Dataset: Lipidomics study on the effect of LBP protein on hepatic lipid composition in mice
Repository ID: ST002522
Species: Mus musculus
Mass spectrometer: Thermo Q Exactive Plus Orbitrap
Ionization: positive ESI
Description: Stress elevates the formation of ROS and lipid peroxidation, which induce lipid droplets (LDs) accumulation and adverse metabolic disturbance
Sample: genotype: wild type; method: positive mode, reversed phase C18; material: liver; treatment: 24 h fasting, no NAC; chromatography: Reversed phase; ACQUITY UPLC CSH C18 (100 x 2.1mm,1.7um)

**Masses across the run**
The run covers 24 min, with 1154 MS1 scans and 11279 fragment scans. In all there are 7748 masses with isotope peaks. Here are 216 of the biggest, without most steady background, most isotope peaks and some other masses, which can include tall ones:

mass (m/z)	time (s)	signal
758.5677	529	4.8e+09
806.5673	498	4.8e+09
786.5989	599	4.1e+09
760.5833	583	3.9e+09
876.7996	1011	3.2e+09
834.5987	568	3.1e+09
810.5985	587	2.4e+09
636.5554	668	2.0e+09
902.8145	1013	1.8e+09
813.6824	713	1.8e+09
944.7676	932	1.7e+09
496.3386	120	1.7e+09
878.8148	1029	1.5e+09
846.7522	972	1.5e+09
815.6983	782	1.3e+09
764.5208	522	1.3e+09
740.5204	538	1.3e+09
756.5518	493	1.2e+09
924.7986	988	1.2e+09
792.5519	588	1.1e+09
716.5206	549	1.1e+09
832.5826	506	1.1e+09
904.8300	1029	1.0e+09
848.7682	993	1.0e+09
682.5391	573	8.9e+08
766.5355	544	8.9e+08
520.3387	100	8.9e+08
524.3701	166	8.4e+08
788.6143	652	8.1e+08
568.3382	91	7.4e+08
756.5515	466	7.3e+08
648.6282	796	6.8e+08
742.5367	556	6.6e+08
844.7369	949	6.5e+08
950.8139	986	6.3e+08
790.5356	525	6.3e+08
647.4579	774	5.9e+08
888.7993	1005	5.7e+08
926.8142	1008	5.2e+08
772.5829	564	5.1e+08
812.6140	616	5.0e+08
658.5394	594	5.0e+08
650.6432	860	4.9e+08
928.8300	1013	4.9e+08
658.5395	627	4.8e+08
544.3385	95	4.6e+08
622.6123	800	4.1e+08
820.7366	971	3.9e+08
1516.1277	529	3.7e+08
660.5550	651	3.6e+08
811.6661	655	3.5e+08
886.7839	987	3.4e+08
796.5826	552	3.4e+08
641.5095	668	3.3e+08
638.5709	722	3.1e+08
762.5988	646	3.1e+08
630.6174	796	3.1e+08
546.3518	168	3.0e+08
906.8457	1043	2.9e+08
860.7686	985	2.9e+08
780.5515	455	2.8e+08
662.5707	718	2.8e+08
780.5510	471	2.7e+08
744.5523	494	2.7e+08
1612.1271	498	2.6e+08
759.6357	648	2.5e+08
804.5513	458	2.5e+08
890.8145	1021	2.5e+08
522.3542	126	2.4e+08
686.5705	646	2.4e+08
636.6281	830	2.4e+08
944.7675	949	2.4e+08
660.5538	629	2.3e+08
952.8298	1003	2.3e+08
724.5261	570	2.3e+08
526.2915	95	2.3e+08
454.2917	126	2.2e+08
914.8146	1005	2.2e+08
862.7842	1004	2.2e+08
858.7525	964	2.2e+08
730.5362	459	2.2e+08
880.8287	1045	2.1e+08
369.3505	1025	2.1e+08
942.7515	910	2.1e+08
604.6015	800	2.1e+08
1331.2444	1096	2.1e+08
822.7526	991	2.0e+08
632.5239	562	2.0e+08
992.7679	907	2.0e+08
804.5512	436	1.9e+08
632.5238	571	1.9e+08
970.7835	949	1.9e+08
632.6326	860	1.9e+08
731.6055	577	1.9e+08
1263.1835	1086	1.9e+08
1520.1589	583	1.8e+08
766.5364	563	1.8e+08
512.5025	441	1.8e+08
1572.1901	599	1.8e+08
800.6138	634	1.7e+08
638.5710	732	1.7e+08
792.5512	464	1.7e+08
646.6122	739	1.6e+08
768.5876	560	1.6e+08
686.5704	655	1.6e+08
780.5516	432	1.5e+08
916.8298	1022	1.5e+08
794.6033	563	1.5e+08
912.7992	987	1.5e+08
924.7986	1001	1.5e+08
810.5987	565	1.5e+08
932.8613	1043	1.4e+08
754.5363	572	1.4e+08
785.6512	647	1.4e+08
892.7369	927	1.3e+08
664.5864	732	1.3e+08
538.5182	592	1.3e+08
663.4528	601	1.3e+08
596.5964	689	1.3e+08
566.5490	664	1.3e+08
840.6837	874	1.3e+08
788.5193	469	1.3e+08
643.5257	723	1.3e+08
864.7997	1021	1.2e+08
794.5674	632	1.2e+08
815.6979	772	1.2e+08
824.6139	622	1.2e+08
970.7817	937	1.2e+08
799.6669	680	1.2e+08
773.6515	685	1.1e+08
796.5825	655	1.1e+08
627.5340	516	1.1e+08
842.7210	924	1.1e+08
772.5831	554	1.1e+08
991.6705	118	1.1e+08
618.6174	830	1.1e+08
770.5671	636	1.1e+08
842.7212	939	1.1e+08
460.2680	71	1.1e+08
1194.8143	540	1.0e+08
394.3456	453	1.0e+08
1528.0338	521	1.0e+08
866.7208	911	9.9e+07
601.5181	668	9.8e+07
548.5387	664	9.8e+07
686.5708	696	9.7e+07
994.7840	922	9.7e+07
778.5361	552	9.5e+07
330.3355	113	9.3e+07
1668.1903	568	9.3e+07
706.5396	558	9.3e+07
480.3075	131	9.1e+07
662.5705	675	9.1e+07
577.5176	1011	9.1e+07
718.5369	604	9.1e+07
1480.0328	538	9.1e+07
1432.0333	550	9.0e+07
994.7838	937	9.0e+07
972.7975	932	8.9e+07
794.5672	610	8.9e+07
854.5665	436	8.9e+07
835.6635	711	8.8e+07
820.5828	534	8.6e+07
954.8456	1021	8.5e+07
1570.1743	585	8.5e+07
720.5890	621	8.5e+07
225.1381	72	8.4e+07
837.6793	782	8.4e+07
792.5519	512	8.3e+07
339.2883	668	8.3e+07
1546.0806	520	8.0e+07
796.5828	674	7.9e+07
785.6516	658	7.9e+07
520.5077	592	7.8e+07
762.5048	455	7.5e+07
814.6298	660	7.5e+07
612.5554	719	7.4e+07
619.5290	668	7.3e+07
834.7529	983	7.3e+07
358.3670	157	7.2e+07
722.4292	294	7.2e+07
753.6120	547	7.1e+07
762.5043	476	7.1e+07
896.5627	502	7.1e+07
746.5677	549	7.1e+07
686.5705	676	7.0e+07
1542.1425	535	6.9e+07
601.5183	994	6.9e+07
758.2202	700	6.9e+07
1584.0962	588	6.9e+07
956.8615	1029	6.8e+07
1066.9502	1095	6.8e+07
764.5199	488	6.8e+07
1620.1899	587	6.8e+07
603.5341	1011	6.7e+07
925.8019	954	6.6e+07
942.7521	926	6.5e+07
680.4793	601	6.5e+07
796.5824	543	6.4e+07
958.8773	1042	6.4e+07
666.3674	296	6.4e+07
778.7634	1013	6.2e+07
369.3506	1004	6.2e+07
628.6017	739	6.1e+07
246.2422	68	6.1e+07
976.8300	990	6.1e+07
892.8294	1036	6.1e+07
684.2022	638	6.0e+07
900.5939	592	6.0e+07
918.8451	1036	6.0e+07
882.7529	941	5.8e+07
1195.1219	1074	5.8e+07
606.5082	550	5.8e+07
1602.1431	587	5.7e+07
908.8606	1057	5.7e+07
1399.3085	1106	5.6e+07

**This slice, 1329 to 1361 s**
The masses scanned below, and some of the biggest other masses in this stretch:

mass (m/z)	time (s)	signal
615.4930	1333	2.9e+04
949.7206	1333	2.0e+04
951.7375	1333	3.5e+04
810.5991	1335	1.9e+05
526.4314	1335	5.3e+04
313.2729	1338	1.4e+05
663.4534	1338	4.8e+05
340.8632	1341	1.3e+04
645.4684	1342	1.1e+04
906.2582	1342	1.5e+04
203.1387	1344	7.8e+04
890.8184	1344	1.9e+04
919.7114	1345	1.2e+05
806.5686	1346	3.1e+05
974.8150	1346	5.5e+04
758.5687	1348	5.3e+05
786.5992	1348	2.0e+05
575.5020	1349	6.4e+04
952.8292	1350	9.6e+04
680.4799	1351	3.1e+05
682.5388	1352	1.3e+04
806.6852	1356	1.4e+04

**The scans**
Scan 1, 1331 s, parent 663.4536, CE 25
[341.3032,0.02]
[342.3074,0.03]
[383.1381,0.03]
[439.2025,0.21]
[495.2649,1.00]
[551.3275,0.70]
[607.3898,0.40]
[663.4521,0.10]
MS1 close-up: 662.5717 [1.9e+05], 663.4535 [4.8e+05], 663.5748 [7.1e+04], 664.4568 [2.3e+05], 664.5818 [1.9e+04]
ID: [M+H]+, C42H63O4P, CC(C)(C)c1ccc(OP(=O)(Oc2ccc(C(C)(C)C)cc2C(C)(C)C)Oc2ccc(C(C)(C)C)cc2C(C)(C)C)c(C(C)(C)C)c1, Tris(2,4-di-tert-butylphenyl)phosphate [level 2] Regioisomers cannot be ruled out by MS2.
Peak formulas, by exact mass: 439.2025 C26H32O4P+ | 495.2649 C30H40O4P+ | 551.3275 C34H48O4P+ | 607.3898 C38H56O4P+ | 663.4521 precursor

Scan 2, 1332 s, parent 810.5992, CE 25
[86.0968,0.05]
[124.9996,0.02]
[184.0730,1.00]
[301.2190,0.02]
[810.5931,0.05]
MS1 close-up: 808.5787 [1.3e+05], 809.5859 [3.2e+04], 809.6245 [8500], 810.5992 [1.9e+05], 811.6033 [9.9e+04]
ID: PC 38:4, C46H84NO8P, [M+H]+; phosphatidylcholine by its class-specific fragments.
Peak formulas, by exact mass: 86.0968 C5H12N+ | 184.0730 C5H15NO4P+ | 810.5931 precursor

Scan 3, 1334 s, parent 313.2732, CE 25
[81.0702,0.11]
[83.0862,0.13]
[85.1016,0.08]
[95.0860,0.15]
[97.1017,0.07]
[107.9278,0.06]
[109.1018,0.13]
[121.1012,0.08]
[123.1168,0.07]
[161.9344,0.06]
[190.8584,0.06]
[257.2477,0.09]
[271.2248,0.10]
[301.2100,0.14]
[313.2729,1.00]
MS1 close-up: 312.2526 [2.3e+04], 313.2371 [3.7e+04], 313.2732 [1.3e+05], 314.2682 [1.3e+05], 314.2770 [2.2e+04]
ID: Ion formula C19H37O3+; adduct and structure open. May be an in-source fragment. Confidence 1.00.
Peak formulas, by exact mass: 81.0702 C6H9+ | 83.0862 C6H11+ | 85.1016 C6H13+ | 95.0860 C7H11+ | 97.1017 C7H13+ | 109.1018 C8H13+ | 121.1012 C9H13+ | 123.1168 C9H15+ | 257.2477 C16H33O2+ | 313.2729 precursor

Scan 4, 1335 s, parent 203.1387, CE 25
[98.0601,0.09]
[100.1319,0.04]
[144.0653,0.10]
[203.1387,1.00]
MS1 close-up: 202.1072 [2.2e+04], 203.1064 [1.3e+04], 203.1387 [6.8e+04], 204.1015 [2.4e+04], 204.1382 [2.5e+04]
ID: Ion formula C9H19N2O3+; adduct and structure open. Confidence 0.94.
Peak formulas, by exact mass: 98.0601 C5H8NO+ | 144.0653 C6H10NO3+ | 203.1387 precursor

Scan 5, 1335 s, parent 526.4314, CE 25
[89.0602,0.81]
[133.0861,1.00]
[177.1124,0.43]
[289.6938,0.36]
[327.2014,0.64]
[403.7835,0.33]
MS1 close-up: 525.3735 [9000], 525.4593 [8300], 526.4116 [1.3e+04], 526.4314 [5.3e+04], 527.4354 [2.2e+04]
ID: C27H60NO8+; most likely C27H56O8 as [M+NH4]+. No structure assigned. Confidence 0.96. Likely class: Organooxygen compounds.
Peak formulas, by exact mass: 327.2014 C14H31O8+
Possible structures for C27H56O8 [M+NH4]+ (probability): CCCCCCCCCCCCCOCCOCCOCCOCCOCCOCCOCCO, p=0.19 | CCCCCCCCCCCC(C)OCCOCCOCCOCCOCCOCCOCCO (in silico), p=0.10 | not listed, p=0.71

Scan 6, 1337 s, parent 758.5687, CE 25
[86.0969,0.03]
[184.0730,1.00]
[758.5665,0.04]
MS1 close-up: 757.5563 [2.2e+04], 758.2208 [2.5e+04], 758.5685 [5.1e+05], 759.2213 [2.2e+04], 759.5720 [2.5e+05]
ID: Level 3: PC 34:2 | C42H80NO8P | [M+H]+. Only the total of carbons and double bonds is known.
Peak formulas, by exact mass: 184.0730 C5H15NO4P+ | 758.5665 precursor

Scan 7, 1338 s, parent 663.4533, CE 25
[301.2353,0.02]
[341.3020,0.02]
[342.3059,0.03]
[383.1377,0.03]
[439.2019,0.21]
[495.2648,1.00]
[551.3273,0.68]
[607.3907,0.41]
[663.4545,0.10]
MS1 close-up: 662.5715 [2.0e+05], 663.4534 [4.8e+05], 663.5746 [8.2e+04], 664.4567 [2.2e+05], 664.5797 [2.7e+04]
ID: Putatively Tris(2,4-di-tert-butylphenyl)phosphate (C42H63O4P, [M+H]+): CC(C)(C)c1ccc(OP(=O)(Oc2ccc(C(C)(C)C)cc2C(C)(C)C)Oc2ccc(C(C)(C)C)cc2C(C)(C)C)c(C(C)(C)C)c1.
Peak formulas, by exact mass: 439.2019 C26H32O4P+ | 495.2648 C30H40O4P+ | 551.3273 C34H48O4P+ | 607.3907 C38H56O4P+ | 663.4545 precursor

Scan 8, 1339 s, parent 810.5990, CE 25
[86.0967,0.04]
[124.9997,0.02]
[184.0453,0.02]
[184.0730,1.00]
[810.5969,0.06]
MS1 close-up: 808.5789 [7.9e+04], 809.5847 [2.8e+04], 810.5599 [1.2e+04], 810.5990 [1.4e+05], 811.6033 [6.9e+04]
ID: Lipid: PC 38:4 (C46H84NO8P, [M+H]+). Only the total of carbons and double bonds is known.
Peak formulas, by exact mass: 86.0967 C5H12N+ | 184.0730 C5H15NO4P+ | 810.5969 precursor

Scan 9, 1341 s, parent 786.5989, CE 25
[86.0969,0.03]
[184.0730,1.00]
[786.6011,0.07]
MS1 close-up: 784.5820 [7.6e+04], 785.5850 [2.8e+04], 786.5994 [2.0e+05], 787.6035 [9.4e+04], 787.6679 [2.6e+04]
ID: phosphatidylcholine; PC 36:2; C44H84NO8P; [M+H]+. Only the total of carbons and double bonds is known.
Peak formulas, by exact mass: 184.0730 C5H15NO4P+ | 786.6011 precursor

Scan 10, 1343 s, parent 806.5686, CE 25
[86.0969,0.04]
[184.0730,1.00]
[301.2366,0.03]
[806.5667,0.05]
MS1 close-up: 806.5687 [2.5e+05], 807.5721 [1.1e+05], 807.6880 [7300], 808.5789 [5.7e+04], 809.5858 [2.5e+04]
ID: Lipid PC 38:6 (C46H80NO8P, [M+H]+); chains and positions are not fixed. Confidence 0.96.
Peak formulas, by exact mass: 86.0969 C5H12N+ | 184.0730 C5H15NO4P+ | 806.5667 precursor

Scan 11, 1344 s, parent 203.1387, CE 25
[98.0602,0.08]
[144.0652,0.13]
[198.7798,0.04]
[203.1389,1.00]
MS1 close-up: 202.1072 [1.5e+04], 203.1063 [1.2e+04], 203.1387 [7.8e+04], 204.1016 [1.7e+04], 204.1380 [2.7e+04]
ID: Ion formula C9H19N2O3+; adduct and structure open. Confidence 0.92.
Peak formulas, by exact mass: 98.0602 C5H8NO+ | 144.0652 C6H10NO3+ | 203.1389 precursor

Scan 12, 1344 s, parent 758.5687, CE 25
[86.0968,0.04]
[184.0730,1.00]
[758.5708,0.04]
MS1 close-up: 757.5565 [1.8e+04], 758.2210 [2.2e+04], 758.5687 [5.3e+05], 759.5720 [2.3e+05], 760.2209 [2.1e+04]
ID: [M+H]+ of PC 34:2, C42H80NO8P (rule-based lipid annotation). Sum composition; the individual chains are not resolved.
Peak formulas, by exact mass: 86.0968 C5H12N+ | 184.0730 C5H15NO4P+ | 758.5708 precursor

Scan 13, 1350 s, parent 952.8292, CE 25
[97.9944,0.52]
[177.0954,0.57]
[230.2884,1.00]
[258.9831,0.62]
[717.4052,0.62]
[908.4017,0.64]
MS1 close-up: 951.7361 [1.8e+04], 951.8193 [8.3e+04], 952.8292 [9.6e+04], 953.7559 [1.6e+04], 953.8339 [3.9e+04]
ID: Tentative composition C61H110NO6+. Much of the strong signal is not assigned to this ion.

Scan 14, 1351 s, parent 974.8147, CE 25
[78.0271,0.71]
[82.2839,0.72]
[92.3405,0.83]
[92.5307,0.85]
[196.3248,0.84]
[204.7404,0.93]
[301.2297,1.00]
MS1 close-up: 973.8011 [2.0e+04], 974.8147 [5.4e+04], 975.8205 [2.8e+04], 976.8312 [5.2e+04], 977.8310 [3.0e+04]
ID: Tentative composition C63H108NO6+. This scan alone may not settle the call. Much of the strong signal is not assigned to this ion.

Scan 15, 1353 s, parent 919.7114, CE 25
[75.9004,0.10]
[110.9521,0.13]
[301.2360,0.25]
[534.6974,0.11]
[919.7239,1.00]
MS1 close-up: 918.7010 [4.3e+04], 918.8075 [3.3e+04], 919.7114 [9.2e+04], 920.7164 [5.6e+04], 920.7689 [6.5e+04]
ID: Tentative composition C55H101KNaO6+. Another ion of the same compound would help confirm this.

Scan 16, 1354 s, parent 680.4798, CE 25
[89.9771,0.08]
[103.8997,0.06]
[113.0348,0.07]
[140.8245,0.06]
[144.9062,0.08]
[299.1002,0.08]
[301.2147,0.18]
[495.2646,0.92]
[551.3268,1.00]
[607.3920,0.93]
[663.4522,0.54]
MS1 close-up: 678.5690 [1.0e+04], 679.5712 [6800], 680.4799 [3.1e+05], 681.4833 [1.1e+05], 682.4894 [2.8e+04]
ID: [M+NH4]+ of C42H63O4P; probably Tris(2,4-di-tert-butylphenyl)phosphate, CC(C)(C)c1ccc(OP(=O)(Oc2ccc(C(C)(C)C)cc2C(C)(C)C)Oc2ccc(C(C)(C)C)cc2C(C)(C)C)c(C(C)(C)C)c1 or a near isomer. Confidence 0.75.
Peak formulas, by exact mass: 495.2646 C30H40O4P+ | 551.3268 C34H48O4P+ | 607.3920 C38H56O4P+ | 663.4522 C42H64O4P+
Possible structures for C42H63O4P [M+NH4]+ (probability): Tris(2,4-di-tert-butylphenyl)phosphate, CC(C)(C)c1ccc(OP(=O)(Oc2ccc(C(C)(C)C)cc2C(C)(C)C)Oc2ccc(C(C)(C)C)cc2C(C)(C)C)c(C(C)(C)C)c1, p=0.36 | tris(3,5-ditert-butylphenyl) phosphate, CC(C)(C)c1cc(OP(=O)(Oc2cc(C(C)(C)C)cc(C(C)(C)C)c2)Oc2cc(C(C)(C)C)cc(C(C)(C)C)c2)cc(C(C)(C)C)c1, p=0.04 | not listed, p=0.60

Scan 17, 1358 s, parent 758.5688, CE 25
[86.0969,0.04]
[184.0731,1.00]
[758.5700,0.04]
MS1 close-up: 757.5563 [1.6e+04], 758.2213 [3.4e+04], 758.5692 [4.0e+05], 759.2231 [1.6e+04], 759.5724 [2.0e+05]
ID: phosphatidylcholine; PC 34:2; C42H80NO8P; [M+H]+. Only the total of carbons and double bonds is known.
Peak formulas, by exact mass: 184.0731 C5H15NO4P+ | 758.5700 precursor

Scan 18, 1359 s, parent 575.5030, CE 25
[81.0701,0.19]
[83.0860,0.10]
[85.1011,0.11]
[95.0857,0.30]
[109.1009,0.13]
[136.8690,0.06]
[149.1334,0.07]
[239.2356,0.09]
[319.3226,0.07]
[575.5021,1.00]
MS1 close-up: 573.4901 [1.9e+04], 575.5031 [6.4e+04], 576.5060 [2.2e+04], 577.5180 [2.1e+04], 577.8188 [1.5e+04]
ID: Tentative composition C37H67O4+.
Peak formulas, by exact mass: 81.0701 C6H9+ | 83.0860 C6H11+ | 85.1011 C6H13+ | 95.0857 C7H11+ | 109.1009 C8H13+ | 149.1334 C11H17+ | 575.5021 precursor

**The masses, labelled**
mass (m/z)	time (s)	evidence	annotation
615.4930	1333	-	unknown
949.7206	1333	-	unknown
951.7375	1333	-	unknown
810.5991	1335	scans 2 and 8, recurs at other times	PC 38:4, C46H84NO8P [M+H]+ (perhaps background, or a peak's tail)
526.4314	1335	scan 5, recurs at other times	probably C27H56O8 [M+NH4]+ (perhaps background, or a peak's tail)
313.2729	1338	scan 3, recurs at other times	C19H37O3+ (perhaps background, or a peak's tail)
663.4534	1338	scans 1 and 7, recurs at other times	putatively Tris(2,4-di-tert-butylphenyl)phosphate, C42H63O4P [M+H]+, usually a lab contaminant (perhaps background, or a peak's tail)
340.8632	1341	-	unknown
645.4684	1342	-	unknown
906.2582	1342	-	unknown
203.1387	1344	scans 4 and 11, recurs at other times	C9H19N2O3+ (perhaps background, or a peak's tail)
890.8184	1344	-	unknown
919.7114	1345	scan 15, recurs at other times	tentatively C55H101KNaO6+ (perhaps background, or a peak's tail)
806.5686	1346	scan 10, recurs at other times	PC 38:6, C46H80NO8P [M+H]+ (perhaps background, or a peak's tail)
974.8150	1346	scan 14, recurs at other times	tentatively C63H108NO6+ (the spectrum may be mixed) (perhaps background, or a peak's tail)
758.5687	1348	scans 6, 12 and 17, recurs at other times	PC 34:2, C42H80NO8P [M+H]+ (perhaps background, or a peak's tail)
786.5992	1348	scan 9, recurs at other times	PC 36:2, C44H84NO8P [M+H]+ (perhaps background, or a peak's tail)
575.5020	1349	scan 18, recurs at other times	tentatively C37H67O4+ (perhaps background, or a peak's tail)
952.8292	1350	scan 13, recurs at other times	tentatively C61H110NO6+ (the spectrum may be mixed) (perhaps background, or a peak's tail)
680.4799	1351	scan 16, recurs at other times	likely Tris(2,4-di-tert-butylphenyl)phosphate or an isomer, C42H63O4P [M+NH4]+, usually a lab contaminant (perhaps background, or a peak's tail)
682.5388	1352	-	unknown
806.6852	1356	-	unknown